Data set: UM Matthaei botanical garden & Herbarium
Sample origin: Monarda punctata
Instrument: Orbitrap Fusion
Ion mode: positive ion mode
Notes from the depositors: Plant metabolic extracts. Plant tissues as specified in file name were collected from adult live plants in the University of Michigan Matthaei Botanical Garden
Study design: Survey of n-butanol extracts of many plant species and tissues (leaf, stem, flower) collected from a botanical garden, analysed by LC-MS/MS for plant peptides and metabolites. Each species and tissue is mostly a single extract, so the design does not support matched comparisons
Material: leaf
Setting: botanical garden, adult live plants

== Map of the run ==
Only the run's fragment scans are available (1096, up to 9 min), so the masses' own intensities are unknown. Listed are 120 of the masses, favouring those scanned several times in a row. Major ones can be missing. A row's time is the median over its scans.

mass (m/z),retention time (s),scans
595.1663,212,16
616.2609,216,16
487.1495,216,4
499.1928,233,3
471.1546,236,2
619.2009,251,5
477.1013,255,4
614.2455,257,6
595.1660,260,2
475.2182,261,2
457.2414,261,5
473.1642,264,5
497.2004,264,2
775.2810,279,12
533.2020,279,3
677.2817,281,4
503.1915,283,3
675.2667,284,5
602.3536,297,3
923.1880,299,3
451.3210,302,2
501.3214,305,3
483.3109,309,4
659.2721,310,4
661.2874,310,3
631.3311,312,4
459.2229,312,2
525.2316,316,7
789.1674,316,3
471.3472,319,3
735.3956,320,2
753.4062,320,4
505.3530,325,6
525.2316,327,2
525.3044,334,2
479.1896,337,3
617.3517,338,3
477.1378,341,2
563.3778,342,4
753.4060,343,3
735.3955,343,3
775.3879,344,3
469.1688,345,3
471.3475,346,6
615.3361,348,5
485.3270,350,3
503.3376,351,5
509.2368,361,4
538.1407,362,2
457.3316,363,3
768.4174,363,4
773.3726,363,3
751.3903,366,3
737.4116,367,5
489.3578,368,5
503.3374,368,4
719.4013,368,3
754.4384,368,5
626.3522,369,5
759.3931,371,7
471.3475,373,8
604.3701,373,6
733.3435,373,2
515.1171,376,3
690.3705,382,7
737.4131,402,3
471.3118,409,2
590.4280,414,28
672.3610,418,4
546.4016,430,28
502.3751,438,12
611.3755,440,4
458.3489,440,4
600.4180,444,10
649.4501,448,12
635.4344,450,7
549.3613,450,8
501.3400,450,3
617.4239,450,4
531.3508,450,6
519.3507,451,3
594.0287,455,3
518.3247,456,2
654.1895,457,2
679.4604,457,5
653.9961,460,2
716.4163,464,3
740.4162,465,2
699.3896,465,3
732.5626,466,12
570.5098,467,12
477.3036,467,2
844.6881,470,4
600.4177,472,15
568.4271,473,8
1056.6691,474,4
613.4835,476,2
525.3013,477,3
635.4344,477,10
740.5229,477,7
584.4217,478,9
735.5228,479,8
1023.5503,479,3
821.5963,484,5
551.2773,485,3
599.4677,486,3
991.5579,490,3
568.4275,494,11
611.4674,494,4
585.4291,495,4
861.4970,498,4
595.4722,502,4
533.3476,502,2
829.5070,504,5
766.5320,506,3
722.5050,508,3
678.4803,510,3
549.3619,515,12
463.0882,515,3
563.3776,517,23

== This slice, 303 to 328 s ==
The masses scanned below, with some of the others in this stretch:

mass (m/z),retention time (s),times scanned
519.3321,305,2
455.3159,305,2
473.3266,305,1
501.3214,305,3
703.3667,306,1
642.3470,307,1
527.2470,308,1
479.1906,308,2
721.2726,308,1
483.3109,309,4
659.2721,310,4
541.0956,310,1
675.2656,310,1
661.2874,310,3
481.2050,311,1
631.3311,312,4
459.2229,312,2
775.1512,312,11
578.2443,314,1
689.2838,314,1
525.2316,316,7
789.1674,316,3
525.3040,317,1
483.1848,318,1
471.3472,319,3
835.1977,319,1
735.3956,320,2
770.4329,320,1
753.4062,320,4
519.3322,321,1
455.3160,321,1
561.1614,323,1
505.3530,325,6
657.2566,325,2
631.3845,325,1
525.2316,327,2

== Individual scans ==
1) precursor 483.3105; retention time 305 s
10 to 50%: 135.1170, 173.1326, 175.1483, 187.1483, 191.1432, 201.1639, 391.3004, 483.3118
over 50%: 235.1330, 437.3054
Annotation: Ion formula C30H43O5+; adduct and structure open.
Peak formulas, by exact mass: 483.3118 = C30H43O5+ precursor | 437.3054 = C29H41O3+ loss of CH2O2 | 391.3004 = C28H39O+ loss of C2H4O4 | 235.1330 = C14H19O3+ | 201.1639 = C15H21+ | 191.1432 = C13H19O+ | 187.1483 = C14H19+ | 175.1483 = C13H19+ | 173.1326 = C13H17+ | 135.1170 = C10H15+

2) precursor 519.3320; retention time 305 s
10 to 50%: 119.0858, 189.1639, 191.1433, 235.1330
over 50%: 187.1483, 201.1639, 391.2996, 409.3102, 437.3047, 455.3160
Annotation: Likely CC1(C)CCC2(C(=O)O)CCC3(C)C(=CCC4C5(C)CC(O)C(O)C(C)(C(=O)O)C5CCC43C)C2C1O or a close isomer (C30H46O7, [M+H]+).
Peak formulas, by exact mass: 455.3160 = C29H43O4+ loss of CH2O2 + H2O | 437.3047 = C29H41O3+ | 409.3102 = C28H41O2+ | 391.2996 = C28H39O+ | 235.1330 = C14H19O3+ | 201.1639 = C15H21+ | 191.1433 = C13H19O+ | 189.1639 = C14H21+ | 187.1483 = C14H19+ | 119.0858 = C9H11+

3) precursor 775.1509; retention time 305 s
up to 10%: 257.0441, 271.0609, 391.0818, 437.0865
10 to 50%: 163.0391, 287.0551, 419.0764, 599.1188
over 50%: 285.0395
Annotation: Ion formula probably C38H31O18+.
Peak formulas, by exact mass: 599.1188 = C32H23O12+ | 437.0865 = C23H17O9+ | 419.0764 = C23H15O8+ | 287.0551 = C15H11O6+ | 285.0395 = C15H9O6+ | 163.0391 = C9H7O3+

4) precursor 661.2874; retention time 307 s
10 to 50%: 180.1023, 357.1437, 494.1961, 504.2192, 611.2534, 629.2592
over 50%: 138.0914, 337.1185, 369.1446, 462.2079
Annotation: Ion C35H41N4O9+, likely [M+H]+ of C35H40N4O9; structure open.
Candidates for C35H40N4O9 [M+H]+, with the chance of each: 5% COC(=O)C1C(=O)c2c([nH]c(Cc3[nH]c(C=O)c(C)c3CCO)c2C)C1c1[nH]c(CC2NC(=O)C(C=CO)=C2C)c(C)c1CCC(=O)O (in silico) | 5% COC(=O)C1C(=O)c2c([nH]c(Cc3[nH]c(C=O)c(C)c3CCO)c2C)C1c1[nH]c(CC2NC(=O)C(C3CO3)=C2C)c(C)c1CCC(=O)O (in silico) | 90% other
Peak formulas, by exact mass: 629.2592 = C34H37N4O8+ loss of CH4O | 611.2534 = C34H35N4O7+ | 504.2192 = C33H30NO4+ | 494.1961 = C31H28NO5+ | 462.2079 = C31H28NO3+ | 369.1446 = C20H21N2O5+ | 357.1437 = C19H21N2O5+ | 337.1185 = C19H17N2O4+ | 180.1023 = C10H14NO2+ | 138.0914 = C8H12NO+

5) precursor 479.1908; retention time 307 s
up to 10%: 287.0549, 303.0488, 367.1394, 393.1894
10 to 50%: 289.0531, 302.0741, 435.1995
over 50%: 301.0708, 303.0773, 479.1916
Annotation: Ion C22H32NaO10+, likely [M+Na]+ of C22H32O10; structure open.

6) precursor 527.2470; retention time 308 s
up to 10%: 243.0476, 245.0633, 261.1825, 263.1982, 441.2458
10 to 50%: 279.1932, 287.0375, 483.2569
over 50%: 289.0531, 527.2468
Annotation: Ion C24H40NaO11+, likely [M+Na]+ of C24H40O11; structure open.
Peak formulas, by exact mass: 527.2468 = C24H40NaO11+ precursor | 483.2569 = C23H40NaO9+ loss of CO2 | 441.2458 = C21H38NaO8+ loss of C3H2O3 | 289.0531 = C9H14NaO9+ | 287.0375 = C9H12NaO9+ | 279.1932 = C15H28NaO3+ | 263.1982 = C15H28NaO2+ | 261.1825 = C15H26NaO2+ | 245.0633 = C8H14NaO7+ | 243.0476 = C8H12NaO7+

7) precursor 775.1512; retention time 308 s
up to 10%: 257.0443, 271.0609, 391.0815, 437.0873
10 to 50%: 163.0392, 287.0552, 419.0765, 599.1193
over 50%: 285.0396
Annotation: Ion formula probably C38H31O18+.
Peak formulas, by exact mass: 599.1193 = C32H23O12+ | 437.0873 = C23H17O9+ | 419.0765 = C23H15O8+ | 287.0552 = C15H11O6+ | 285.0396 = C15H9O6+ | 163.0392 = C9H7O3+

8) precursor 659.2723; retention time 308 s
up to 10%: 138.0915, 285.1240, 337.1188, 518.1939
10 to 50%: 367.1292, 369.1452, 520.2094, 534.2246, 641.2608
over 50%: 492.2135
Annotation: Ion formula probably C35H39N4O9+.
Peak formulas, by exact mass: 641.2608 = C35H37N4O8+ loss of H2O | 534.2246 = C29H32N3O7+ | 520.2094 = C28H30N3O7+ | 518.1939 = C28H28N3O7+ | 492.2135 = C27H30N3O6+ | 369.1452 = C20H21N2O5+ | 367.1292 = C20H19N2O5+ | 337.1188 = C19H17N2O4+ | 285.1240 = C16H17N2O3+ | 138.0915 = C8H12NO+

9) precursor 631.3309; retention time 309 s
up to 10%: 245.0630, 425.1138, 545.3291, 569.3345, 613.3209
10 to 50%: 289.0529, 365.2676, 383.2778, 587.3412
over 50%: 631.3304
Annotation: Ion C29H52NaO13+, likely [M+Na]+ of C29H52O13; structure open.
Peak formulas, by exact mass: 631.3304 = C29H52NaO13+ precursor | 613.3209 = C29H50NaO12+ loss of H2O | 587.3412 = C28H52NaO11+ loss of CO2 | 545.3291 = C26H50NaO10+ loss of C3H2O3 | 383.2778 = C20H40NaO5+ | 365.2676 = C20H38NaO4+ | 289.0529 = C9H14NaO9+ | 245.0630 = C8H14NaO7+

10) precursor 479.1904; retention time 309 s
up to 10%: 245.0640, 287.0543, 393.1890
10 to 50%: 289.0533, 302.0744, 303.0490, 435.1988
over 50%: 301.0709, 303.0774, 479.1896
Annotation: Ion C22H32NaO10+, likely [M+Na]+ of C22H32O10; structure open.

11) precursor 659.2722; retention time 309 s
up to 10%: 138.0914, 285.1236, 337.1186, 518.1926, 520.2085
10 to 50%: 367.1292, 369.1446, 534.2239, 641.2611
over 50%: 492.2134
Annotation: Ion formula probably C35H39N4O9+.
Peak formulas, by exact mass: 641.2611 = C35H37N4O8+ loss of H2O | 534.2239 = C29H32N3O7+ | 520.2085 = C28H30N3O7+ | 518.1926 = C28H28N3O7+ | 492.2134 = C27H30N3O6+ | 369.1446 = C20H21N2O5+ | 367.1292 = C20H19N2O5+ | 337.1186 = C19H17N2O4+ | 285.1236 = C16H17N2O3+ | 138.0914 = C8H12NO+

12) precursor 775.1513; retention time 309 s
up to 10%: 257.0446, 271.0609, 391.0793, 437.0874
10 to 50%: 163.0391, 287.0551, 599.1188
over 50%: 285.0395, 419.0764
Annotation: Ion formula probably C38H31O18+.
Peak formulas, by exact mass: 599.1188 = C32H23O12+ | 437.0874 = C23H17O9+ | 419.0764 = C23H15O8+ | 287.0551 = C15H11O6+ | 285.0395 = C15H9O6+ | 163.0391 = C9H7O3+

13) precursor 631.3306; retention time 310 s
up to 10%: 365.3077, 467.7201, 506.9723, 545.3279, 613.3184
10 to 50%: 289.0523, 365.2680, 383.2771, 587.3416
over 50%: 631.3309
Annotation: Ion C29H52NaO13+, likely [M+Na]+ of C29H52O13; structure open.
Peak formulas, by exact mass: 631.3309 = C29H52NaO13+ precursor | 613.3184 = C29H50NaO12+ loss of H2O | 587.3416 = C28H52NaO11+ loss of CO2 | 383.2771 = C20H40NaO5+

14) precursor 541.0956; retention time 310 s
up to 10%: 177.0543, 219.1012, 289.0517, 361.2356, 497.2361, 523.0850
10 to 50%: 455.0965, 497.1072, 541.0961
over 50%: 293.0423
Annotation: Likely O=C(O)CC(=O)OCC1OC(Oc2cc(O)c3c(=O)cc(-c4ccc(O)cc4)oc3c2)C(O)C(O)C1O or a close isomer (C24H22O13, [M+Na]+).
Candidates for C24H22O13 [M+Na]+, with the chance of each: 16% O=C(O)CC(=O)OCC1OC(Oc2cc(O)c3c(=O)cc(-c4ccc(O)cc4)oc3c2)C(O)C(O)C1O | 6% Malonylgenistin, O=C(O)CC(=O)OCC1OC(Oc2cc(O)c3c(=O)c(-c4ccc(O)cc4)coc3c2)C(O)C(O)C1O | 78% other
Peak formulas, by exact mass: 541.0961 = C24H22NaO13+ precursor | 523.0850 = C24H20NaO12+ loss of H2O | 497.1072 = C23H22NaO11+ loss of CO2 | 455.0965 = C21H20NaO10+ loss of C3H2O3 | 293.0423 = C15H10NaO5+ | 219.1012 = C13H15O3+

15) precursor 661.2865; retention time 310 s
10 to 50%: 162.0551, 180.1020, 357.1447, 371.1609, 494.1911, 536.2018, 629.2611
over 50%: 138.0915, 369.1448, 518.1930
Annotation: Ion C35H41N4O9+, likely [M+H]+ of C35H40N4O9; structure open. Class: Tetrapyrroles and derivatives.
Candidates for C35H40N4O9 [M+H]+, with the chance of each: 10% COC(=O)C1C(=O)c2c([nH]c(Cc3[nH]c(C=O)c(C)c3CCO)c2C)C1c1[nH]c(CC2NC(=O)C(C3CO3)=C2C)c(C)c1CCC(=O)O (in silico) | 90% other
Peak formulas, by exact mass: 629.2611 = C34H37N4O8+ loss of CH4O | 536.2018 = C28H30N3O8+ | 518.1930 = C28H28N3O7+ | 494.1911 = C26H28N3O7+ | 371.1609 = C20H23N2O5+ | 369.1448 = C20H21N2O5+ | 357.1447 = C19H21N2O5+ | 180.1020 = C10H14NO2+ | 162.0551 = C9H8NO2+ | 138.0915 = C8H12NO+

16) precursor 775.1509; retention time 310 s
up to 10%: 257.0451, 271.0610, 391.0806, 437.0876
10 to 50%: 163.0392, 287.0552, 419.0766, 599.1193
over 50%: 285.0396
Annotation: Ion formula probably C38H31O18+.
Peak formulas, by exact mass: 599.1193 = C32H23O12+ | 437.0876 = C23H17O9+ | 419.0766 = C23H15O8+ | 391.0806 = C22H15O7+ | 287.0552 = C15H11O6+ | 285.0396 = C15H9O6+ | 163.0392 = C9H7O3+

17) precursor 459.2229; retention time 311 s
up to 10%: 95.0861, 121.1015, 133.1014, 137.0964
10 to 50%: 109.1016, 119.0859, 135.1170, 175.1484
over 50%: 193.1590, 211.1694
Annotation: Tentatively CC1=CC(=O)CC(C)(C)C1CCC(C)OC1OC(COC(=O)CC(=O)O)C(O)C(O)C1O or a related isomer (C22H34O10, [M+H]+). Class: Fatty Acyls.
Peak formulas, by exact mass: 211.1694 = C13H23O2+ | 193.1590 = C13H21O+ | 175.1484 = C13H19+ | 137.0964 = C9H13O+ | 135.1170 = C10H15+ | 133.1014 = C10H13+ | 121.1015 = C9H13+ | 119.0859 = C9H11+ | 109.1016 = C8H13+ | 95.0861 = C7H11+

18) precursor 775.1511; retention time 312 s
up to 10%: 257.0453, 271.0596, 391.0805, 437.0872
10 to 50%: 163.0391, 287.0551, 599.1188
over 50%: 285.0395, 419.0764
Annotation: Ion formula probably C38H31O18+.
Peak formulas, by exact mass: 599.1188 = C32H23O12+ | 437.0872 = C23H17O9+ | 419.0764 = C23H15O8+ | 287.0551 = C15H11O6+ | 285.0395 = C15H9O6+ | 163.0391 = C9H7O3+

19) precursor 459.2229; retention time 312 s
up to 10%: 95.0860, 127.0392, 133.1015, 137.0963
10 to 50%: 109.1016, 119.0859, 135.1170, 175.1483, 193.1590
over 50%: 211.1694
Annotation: Tentatively CC1=CC(=O)CC(C)(C)C1CCC(C)OC1OC(COC(=O)CC(=O)O)C(O)C(O)C1O or a related isomer (C22H34O10, [M+H]+). Class: Fatty Acyls.
Peak formulas, by exact mass: 211.1694 = C13H23O2+ | 193.1590 = C13H21O+ | 175.1483 = C13H19+ | 137.0963 = C9H13O+ | 135.1170 = C10H15+ | 133.1015 = C10H13+ | 127.0392 = C6H7O3+ | 119.0859 = C9H11+ | 109.1016 = C8H13+ | 95.0860 = C7H11+

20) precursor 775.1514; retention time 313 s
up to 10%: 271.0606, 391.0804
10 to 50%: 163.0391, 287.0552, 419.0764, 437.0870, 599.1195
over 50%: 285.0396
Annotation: Ion formula probably C38H31O18+.
Peak formulas, by exact mass: 599.1195 = C32H23O12+ | 437.0870 = C23H17O9+ | 419.0764 = C23H15O8+ | 287.0552 = C15H11O6+ | 285.0396 = C15H9O6+ | 163.0391 = C9H7O3+

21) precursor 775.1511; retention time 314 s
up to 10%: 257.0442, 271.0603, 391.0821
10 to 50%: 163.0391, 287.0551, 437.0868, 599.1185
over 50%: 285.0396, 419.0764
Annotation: Ion formula probably C38H31O18+.
Peak formulas, by exact mass: 599.1185 = C32H23O12+ | 437.0868 = C23H17O9+ | 419.0764 = C23H15O8+ | 391.0821 = C22H15O7+ | 287.0551 = C15H11O6+ | 285.0396 = C15H9O6+ | 163.0391 = C9H7O3+

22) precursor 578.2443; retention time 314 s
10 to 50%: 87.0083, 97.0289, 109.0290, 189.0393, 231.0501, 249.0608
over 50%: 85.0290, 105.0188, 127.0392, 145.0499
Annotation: Ion C25H40NO14+, likely [M+NH4]+ of C25H36O14; structure open. Class: Organooxygen compounds.
Peak formulas, by exact mass: 249.0608 = C9H13O8+ | 231.0501 = C9H11O7+ | 189.0393 = C7H9O6+ | 145.0499 = C6H9O4+ | 127.0392 = C6H7O3+ | 109.0290 = C6H5O2+ | 105.0188 = C3H5O4+ | 97.0289 = C5H5O2+ | 87.0083 = C3H3O3+ | 85.0290 = C4H5O2+

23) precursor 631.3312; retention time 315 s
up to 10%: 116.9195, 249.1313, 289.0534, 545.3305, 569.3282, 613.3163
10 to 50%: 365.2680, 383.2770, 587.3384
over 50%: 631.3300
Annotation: Ion C29H52NaO13+, likely [M+Na]+ of C29H52O13; structure open.
Peak formulas, by exact mass: 631.3300 = C29H52NaO13+ precursor | 545.3305 = C26H50NaO10+ loss of C3H2O3 | 383.2770 = C20H40NaO5+ | 289.0534 = C9H14NaO9+

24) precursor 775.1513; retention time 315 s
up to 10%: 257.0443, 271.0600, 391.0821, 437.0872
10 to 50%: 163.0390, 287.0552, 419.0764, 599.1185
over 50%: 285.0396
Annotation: Ion formula probably C38H31O18+.
Peak formulas, by exact mass: 599.1185 = C32H23O12+ | 437.0872 = C23H17O9+ | 419.0764 = C23H15O8+ | 287.0552 = C15H11O6+ | 285.0396 = C15H9O6+ | 163.0390 = C9H7O3+

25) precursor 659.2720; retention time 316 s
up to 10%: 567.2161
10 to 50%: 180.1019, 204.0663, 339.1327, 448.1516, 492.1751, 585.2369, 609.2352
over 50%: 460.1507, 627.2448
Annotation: Ion C35H39N4O9+, likely [M+H]+ of C35H38N4O9; structure open. Class: Tetrapyrroles and derivatives.
Peak formulas, by exact mass: 627.2448 = C34H35N4O8+ loss of CH4O | 609.2352 = C34H33N4O7+ | 460.1507 = C25H22N3O6+ | 448.1516 = C24H22N3O6+ | 339.1327 = C16H21NO7+• | 204.0663 = C11H10NO3+ | 180.1019 = C10H14NO2+

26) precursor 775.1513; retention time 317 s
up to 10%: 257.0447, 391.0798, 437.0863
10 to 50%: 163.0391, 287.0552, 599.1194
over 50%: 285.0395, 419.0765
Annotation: Ion formula probably C38H31O18+.
Peak formulas, by exact mass: 599.1194 = C32H23O12+ | 437.0863 = C23H17O9+ | 419.0765 = C23H15O8+ | 287.0552 = C15H11O6+ | 285.0395 = C15H9O6+ | 163.0391 = C9H7O3+

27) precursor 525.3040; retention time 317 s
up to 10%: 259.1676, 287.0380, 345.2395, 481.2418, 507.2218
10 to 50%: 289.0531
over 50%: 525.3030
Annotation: Ion C26H46NaO9+, likely [M+Na]+ of C26H46O9; structure open.
Peak formulas, by exact mass: 525.3030 = C26H46NaO9+ precursor | 481.2418 = C23H38NaO9+ loss of C3H8 | 345.2395 = C20H34NaO3+ | 289.0531 = C9H14NaO9+ | 287.0380 = C9H12NaO9+ | 259.1676 = C15H24NaO2+

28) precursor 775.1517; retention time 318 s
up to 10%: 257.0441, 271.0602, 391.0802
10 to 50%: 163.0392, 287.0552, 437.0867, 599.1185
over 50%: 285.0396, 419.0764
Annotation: Ion formula probably C38H31O18+.
Peak formulas, by exact mass: 599.1185 = C32H23O12+ | 437.0867 = C23H17O9+ | 419.0764 = C23H15O8+ | 287.0552 = C15H11O6+ | 285.0396 = C15H9O6+ | 163.0392 = C9H7O3+

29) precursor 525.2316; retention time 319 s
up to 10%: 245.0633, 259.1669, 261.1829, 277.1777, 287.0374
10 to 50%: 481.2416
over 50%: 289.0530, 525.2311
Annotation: Ion C24H38NaO11+, likely [M+Na]+ of C24H38O11; structure open.
Peak formulas, by exact mass: 525.2311 = C24H38NaO11+ precursor | 481.2416 = C23H38NaO9+ loss of CO2 | 289.0530 = C9H14NaO9+ | 287.0374 = C9H12NaO9+ | 277.1777 = C15H26NaO3+ | 259.1669 = C15H24NaO2+ | 245.0633 = C8H14NaO7+

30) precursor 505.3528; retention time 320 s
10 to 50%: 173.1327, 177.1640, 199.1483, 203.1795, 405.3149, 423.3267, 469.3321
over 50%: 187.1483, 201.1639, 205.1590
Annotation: Ion C30H49O6+, likely [M+H]+ of C30H48O6; structure open. Class: Prenol lipids.
Candidates for C30H48O6 [M+H]+, with the chance of each: 15% Myrianthic acid, CC1CCC2(C(=O)O)CCC3(C)C(=CCC4C5(C)CC(O)C(O)C(C)(CO)C5CCC43C)C2C1(C)O | 10% Arjungenin, CC1(C)CCC2(C(=O)O)CCC3(C)C(=CCC4C5(C)CC(O)C(O)C(C)(CO)C5CCC43C)C2C1O | 4% 1,2,3,19-Tetrahydroxyurs-12-en-28-oic acid, CC1CCC2(C(=O)O)CCC3(C)C(=CCC4C5(C)C(O)C(O)C(O)C(C)(C)C5CCC43C)C2C1(C)O | 71% other
Peak formulas, by exact mass: 469.3321 = C30H45O4+ loss of 2 H2O | 423.3267 = C29H43O2+ | 405.3149 = C29H41O+ | 205.1590 = C14H21O+ | 203.1795 = C15H23+ | 201.1639 = C15H21+ | 199.1483 = C15H19+ | 187.1483 = C14H19+ | 177.1640 = C13H21+ | 173.1327 = C13H17+

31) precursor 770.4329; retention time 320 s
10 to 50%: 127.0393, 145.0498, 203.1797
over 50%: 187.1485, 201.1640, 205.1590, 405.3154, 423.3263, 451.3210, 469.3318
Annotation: Ion C39H64NO14+, likely [M+NH4]+ of C39H60O14; structure open.
Peak formulas, by exact mass: 469.3318 = C30H45O4+ | 451.3210 = C30H43O3+ | 423.3263 = C29H43O2+ | 405.3154 = C29H41O+ | 205.1590 = C14H21O+ | 203.1797 = C15H23+ | 201.1640 = C15H21+ | 187.1485 = C14H19+ | 145.0498 = C6H9O4+ | 127.0393 = C6H7O3+

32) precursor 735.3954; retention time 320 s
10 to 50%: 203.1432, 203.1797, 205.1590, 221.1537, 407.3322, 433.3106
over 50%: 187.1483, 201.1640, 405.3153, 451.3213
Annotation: Elutes with scan 31, and together they fit one molecule, C39H60O14, as [M+NH4]+ there and [M+H-H2O]+ here. That would make the ion C39H59O13+.
Peak formulas, by exact mass: 451.3213 = C30H43O3+ | 433.3106 = C30H41O2+ | 407.3322 = C29H43O+ | 405.3153 = C29H41O+ | 221.1537 = C14H21O2+ | 205.1590 = C14H21O+ | 203.1797 = C15H23+ | 203.1432 = C14H19O+ | 201.1640 = C15H21+ | 187.1483 = C14H19+

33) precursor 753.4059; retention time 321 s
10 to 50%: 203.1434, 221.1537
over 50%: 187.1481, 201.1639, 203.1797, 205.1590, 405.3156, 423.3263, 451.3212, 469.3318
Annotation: Comes out with scan 31, and the two masses fit one molecule, C39H60O14, as [M+NH4]+ there and [M+H]+ here. So this ion is probably C39H61O14+.
Peak formulas, by exact mass: 469.3318 = C30H45O4+ | 451.3212 = C30H43O3+ | 423.3263 = C29H43O2+ | 405.3156 = C29H41O+ | 221.1537 = C14H21O2+ | 205.1590 = C14H21O+ | 203.1797 = C15H23+ | 203.1434 = C14H19O+ | 201.1639 = C15H21+ | 187.1481 = C14H19+

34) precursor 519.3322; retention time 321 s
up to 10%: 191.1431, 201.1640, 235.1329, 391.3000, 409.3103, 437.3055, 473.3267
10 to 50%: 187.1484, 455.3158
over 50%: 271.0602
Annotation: Tentatively CC1(C)CCC2(C(=O)O)CCC3(C)C(=CCC4C5(C)CC(O)C(O)C(C)(C(=O)O)C5CCC43C)C2C1O or a related isomer (C30H46O7, [M+H]+).
Peak formulas, by exact mass: 473.3267 = C29H45O5+ loss of CH2O2 | 455.3158 = C29H43O4+ loss of CH2O2 + H2O | 437.3055 = C29H41O3+ | 409.3103 = C28H41O2+ | 391.3000 = C28H39O+ | 271.0602 = C15H11O5+ | 201.1640 = C15H21+ | 187.1484 = C14H19+

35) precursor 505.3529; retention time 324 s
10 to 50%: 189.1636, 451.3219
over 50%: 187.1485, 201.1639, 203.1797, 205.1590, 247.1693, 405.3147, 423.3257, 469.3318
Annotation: Ion C30H49O6+, likely [M+H]+ of C30H48O6; structure open. Class: Prenol lipids.
Candidates for C30H48O6 [M+H]+, with the chance of each: 15% Myrianthic acid, CC1CCC2(C(=O)O)CCC3(C)C(=CCC4C5(C)CC(O)C(O)C(C)(CO)C5CCC43C)C2C1(C)O | 10% Arjungenin, CC1(C)CCC2(C(=O)O)CCC3(C)C(=CCC4C5(C)CC(O)C(O)C(C)(CO)C5CCC43C)C2C1O | 4% 1,2,3,19-Tetrahydroxyurs-12-en-28-oic acid, CC1CCC2(C(=O)O)CCC3(C)C(=CCC4C5(C)C(O)C(O)C(O)C(C)(C)C5CCC43C)C2C1(C)O | 71% other
Peak formulas, by exact mass: 469.3318 = C30H45O4+ loss of 2 H2O | 451.3219 = C30H43O3+ loss of 3 H2O | 423.3257 = C29H43O2+ | 405.3147 = C29H41O+ | 247.1693 = C16H23O2+ | 205.1590 = C14H21O+ | 203.1797 = C15H23+ | 201.1639 = C15H21+ | 189.1636 = C14H21+ | 187.1485 = C14H19+

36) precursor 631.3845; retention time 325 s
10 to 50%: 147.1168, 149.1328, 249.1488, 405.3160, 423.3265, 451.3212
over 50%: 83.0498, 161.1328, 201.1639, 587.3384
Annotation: Ion formula probably C36H55O9+.
Peak formulas, by exact mass: 451.3212 = C30H43O3+ | 423.3265 = C29H43O2+ | 405.3160 = C29H41O+ | 249.1488 = C15H21O3+ | 201.1639 = C15H21+ | 161.1328 = C12H17+ | 149.1328 = C11H17+ | 147.1168 = C11H15+ | 83.0498 = C5H7O+

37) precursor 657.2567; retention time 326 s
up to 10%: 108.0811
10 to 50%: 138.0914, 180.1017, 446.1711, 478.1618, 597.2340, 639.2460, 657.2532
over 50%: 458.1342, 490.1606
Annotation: Precursor loses H2O to 639.2460. Ranked ion formulas (unconfirmed): C32H38FN4O10+ 0.80; C35H37N4O9+ 0.19. Top candidate: [M+H]+ of C32H37FN4O10. Assuming C32H38FN4O10+: fragment formulas: 639.2460 C32H36FN4O9+, 490.1606 C26H24N3O7+, 446.1711 C25H24N3O5+, 180.1017 C10H14NO2+, 138.0914 C8H12NO+. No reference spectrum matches.

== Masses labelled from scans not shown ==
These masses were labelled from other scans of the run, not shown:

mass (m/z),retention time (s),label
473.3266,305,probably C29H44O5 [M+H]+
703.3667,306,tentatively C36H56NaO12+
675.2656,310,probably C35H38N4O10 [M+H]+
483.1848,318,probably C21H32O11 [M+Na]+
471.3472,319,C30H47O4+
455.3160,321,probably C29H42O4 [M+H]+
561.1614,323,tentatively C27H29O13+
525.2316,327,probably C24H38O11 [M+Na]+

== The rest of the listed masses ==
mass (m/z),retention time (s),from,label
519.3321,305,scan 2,"likely CC1(C)CCC2(C(=O)O)CCC3(C)C(=CCC4C5(C)CC(O)C(O)C(C)(C(=O)O)C5CCC43C)C2C1O or an isomer, C30H46O7 [M+H]+"
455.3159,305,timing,probably [M+H-H2O]+ of the molecule that gives 473.3266 (C29H44O5)
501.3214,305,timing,probably [M+H-H2O]+ of the molecule that gives 519.3321 (C30H46O7)
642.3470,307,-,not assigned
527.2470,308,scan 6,probably C24H40O11 [M+Na]+
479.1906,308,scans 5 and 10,probably C22H32O10 [M+Na]+
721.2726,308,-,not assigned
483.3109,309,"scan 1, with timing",probably [M+H-2H2O]+ of the molecule that gives 519.3321 (C30H46O7)
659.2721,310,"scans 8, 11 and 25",probably C35H38N4O9 [M+H]+
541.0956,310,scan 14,"likely O=C(O)CC(=O)OCC1OC(Oc2cc(O)c3c(=O)cc(-c4ccc(O)cc4)oc3c2)C(O)C(O)C1O or an isomer, C24H22O13 [M+Na]+"
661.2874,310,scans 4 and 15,probably C35H40N4O9 [M+H]+
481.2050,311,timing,probably [M+Na]+ of the molecule that gives 459.2229 (C22H34O10)
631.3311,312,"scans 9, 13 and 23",probably C29H52O13 [M+Na]+
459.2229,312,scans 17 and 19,"tentatively CC1=CC(=O)CC(C)(C)C1CCC(C)OC1OC(COC(=O)CC(=O)O)C(O)C(O)C1O or an isomer, C22H34O10 [M+H]+"
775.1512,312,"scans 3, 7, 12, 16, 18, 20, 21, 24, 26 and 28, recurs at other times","tentatively C38H31O18+ (perhaps background, or a peak's tail)"
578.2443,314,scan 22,probably C25H36O14 [M+NH4]+
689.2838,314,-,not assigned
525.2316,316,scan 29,probably C24H38O11 [M+Na]+
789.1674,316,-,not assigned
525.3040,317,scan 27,probably C26H46O9 [M+Na]+
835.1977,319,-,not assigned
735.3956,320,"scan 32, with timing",probably [M+H-H2O]+ of the molecule that gives 753.4062 (C39H60O14)
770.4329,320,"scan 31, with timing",probably [M+NH4]+ of the molecule that gives 753.4062 (C39H60O14)
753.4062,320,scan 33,probably C39H60O14 [M+H]+
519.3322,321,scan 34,"tentatively CC1(C)CCC2(C(=O)O)CCC3(C)C(=CCC4C5(C)CC(O)C(O)C(C)(C(=O)O)C5CCC43C)C2C1O or an isomer, C30H46O7 [M+H]+"
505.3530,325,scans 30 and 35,probably C30H48O6 [M+H]+
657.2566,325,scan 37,not assigned
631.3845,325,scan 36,tentatively C36H55O9+

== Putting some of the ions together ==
- At 305 s, 3 masses probably come from one molecule, likely CC1(C)CCC2(C(=O)O)CCC3(C)C(=CCC4C5(C)CC(O)C(O)C(C)(C(=O)O)C5CCC43C)C2C1O or an isomer (C30H46O7): 519.3321 [M+H]+, 501.3214 [M+H-H2O]+ and 483.3109 [M+H-2H2O]+.
- At 305 s, 2 masses probably come from one molecule, C29H44O5: 473.3266 [M+H]+ and 455.3159 [M+H-H2O]+.
- At 312 s, 2 masses probably come from one molecule, tentatively CC1=CC(=O)CC(C)(C)C1CCC(C)OC1OC(COC(=O)CC(=O)O)C(O)C(O)C1O or an isomer (C22H34O10): 459.2229 [M+H]+ and 481.2050 [M+Na]+.
- At 320 s, 3 masses probably come from one molecule, C39H60O14: 753.4062 [M+H]+, 770.4329 [M+NH4]+ and 735.3956 [M+H-H2O]+.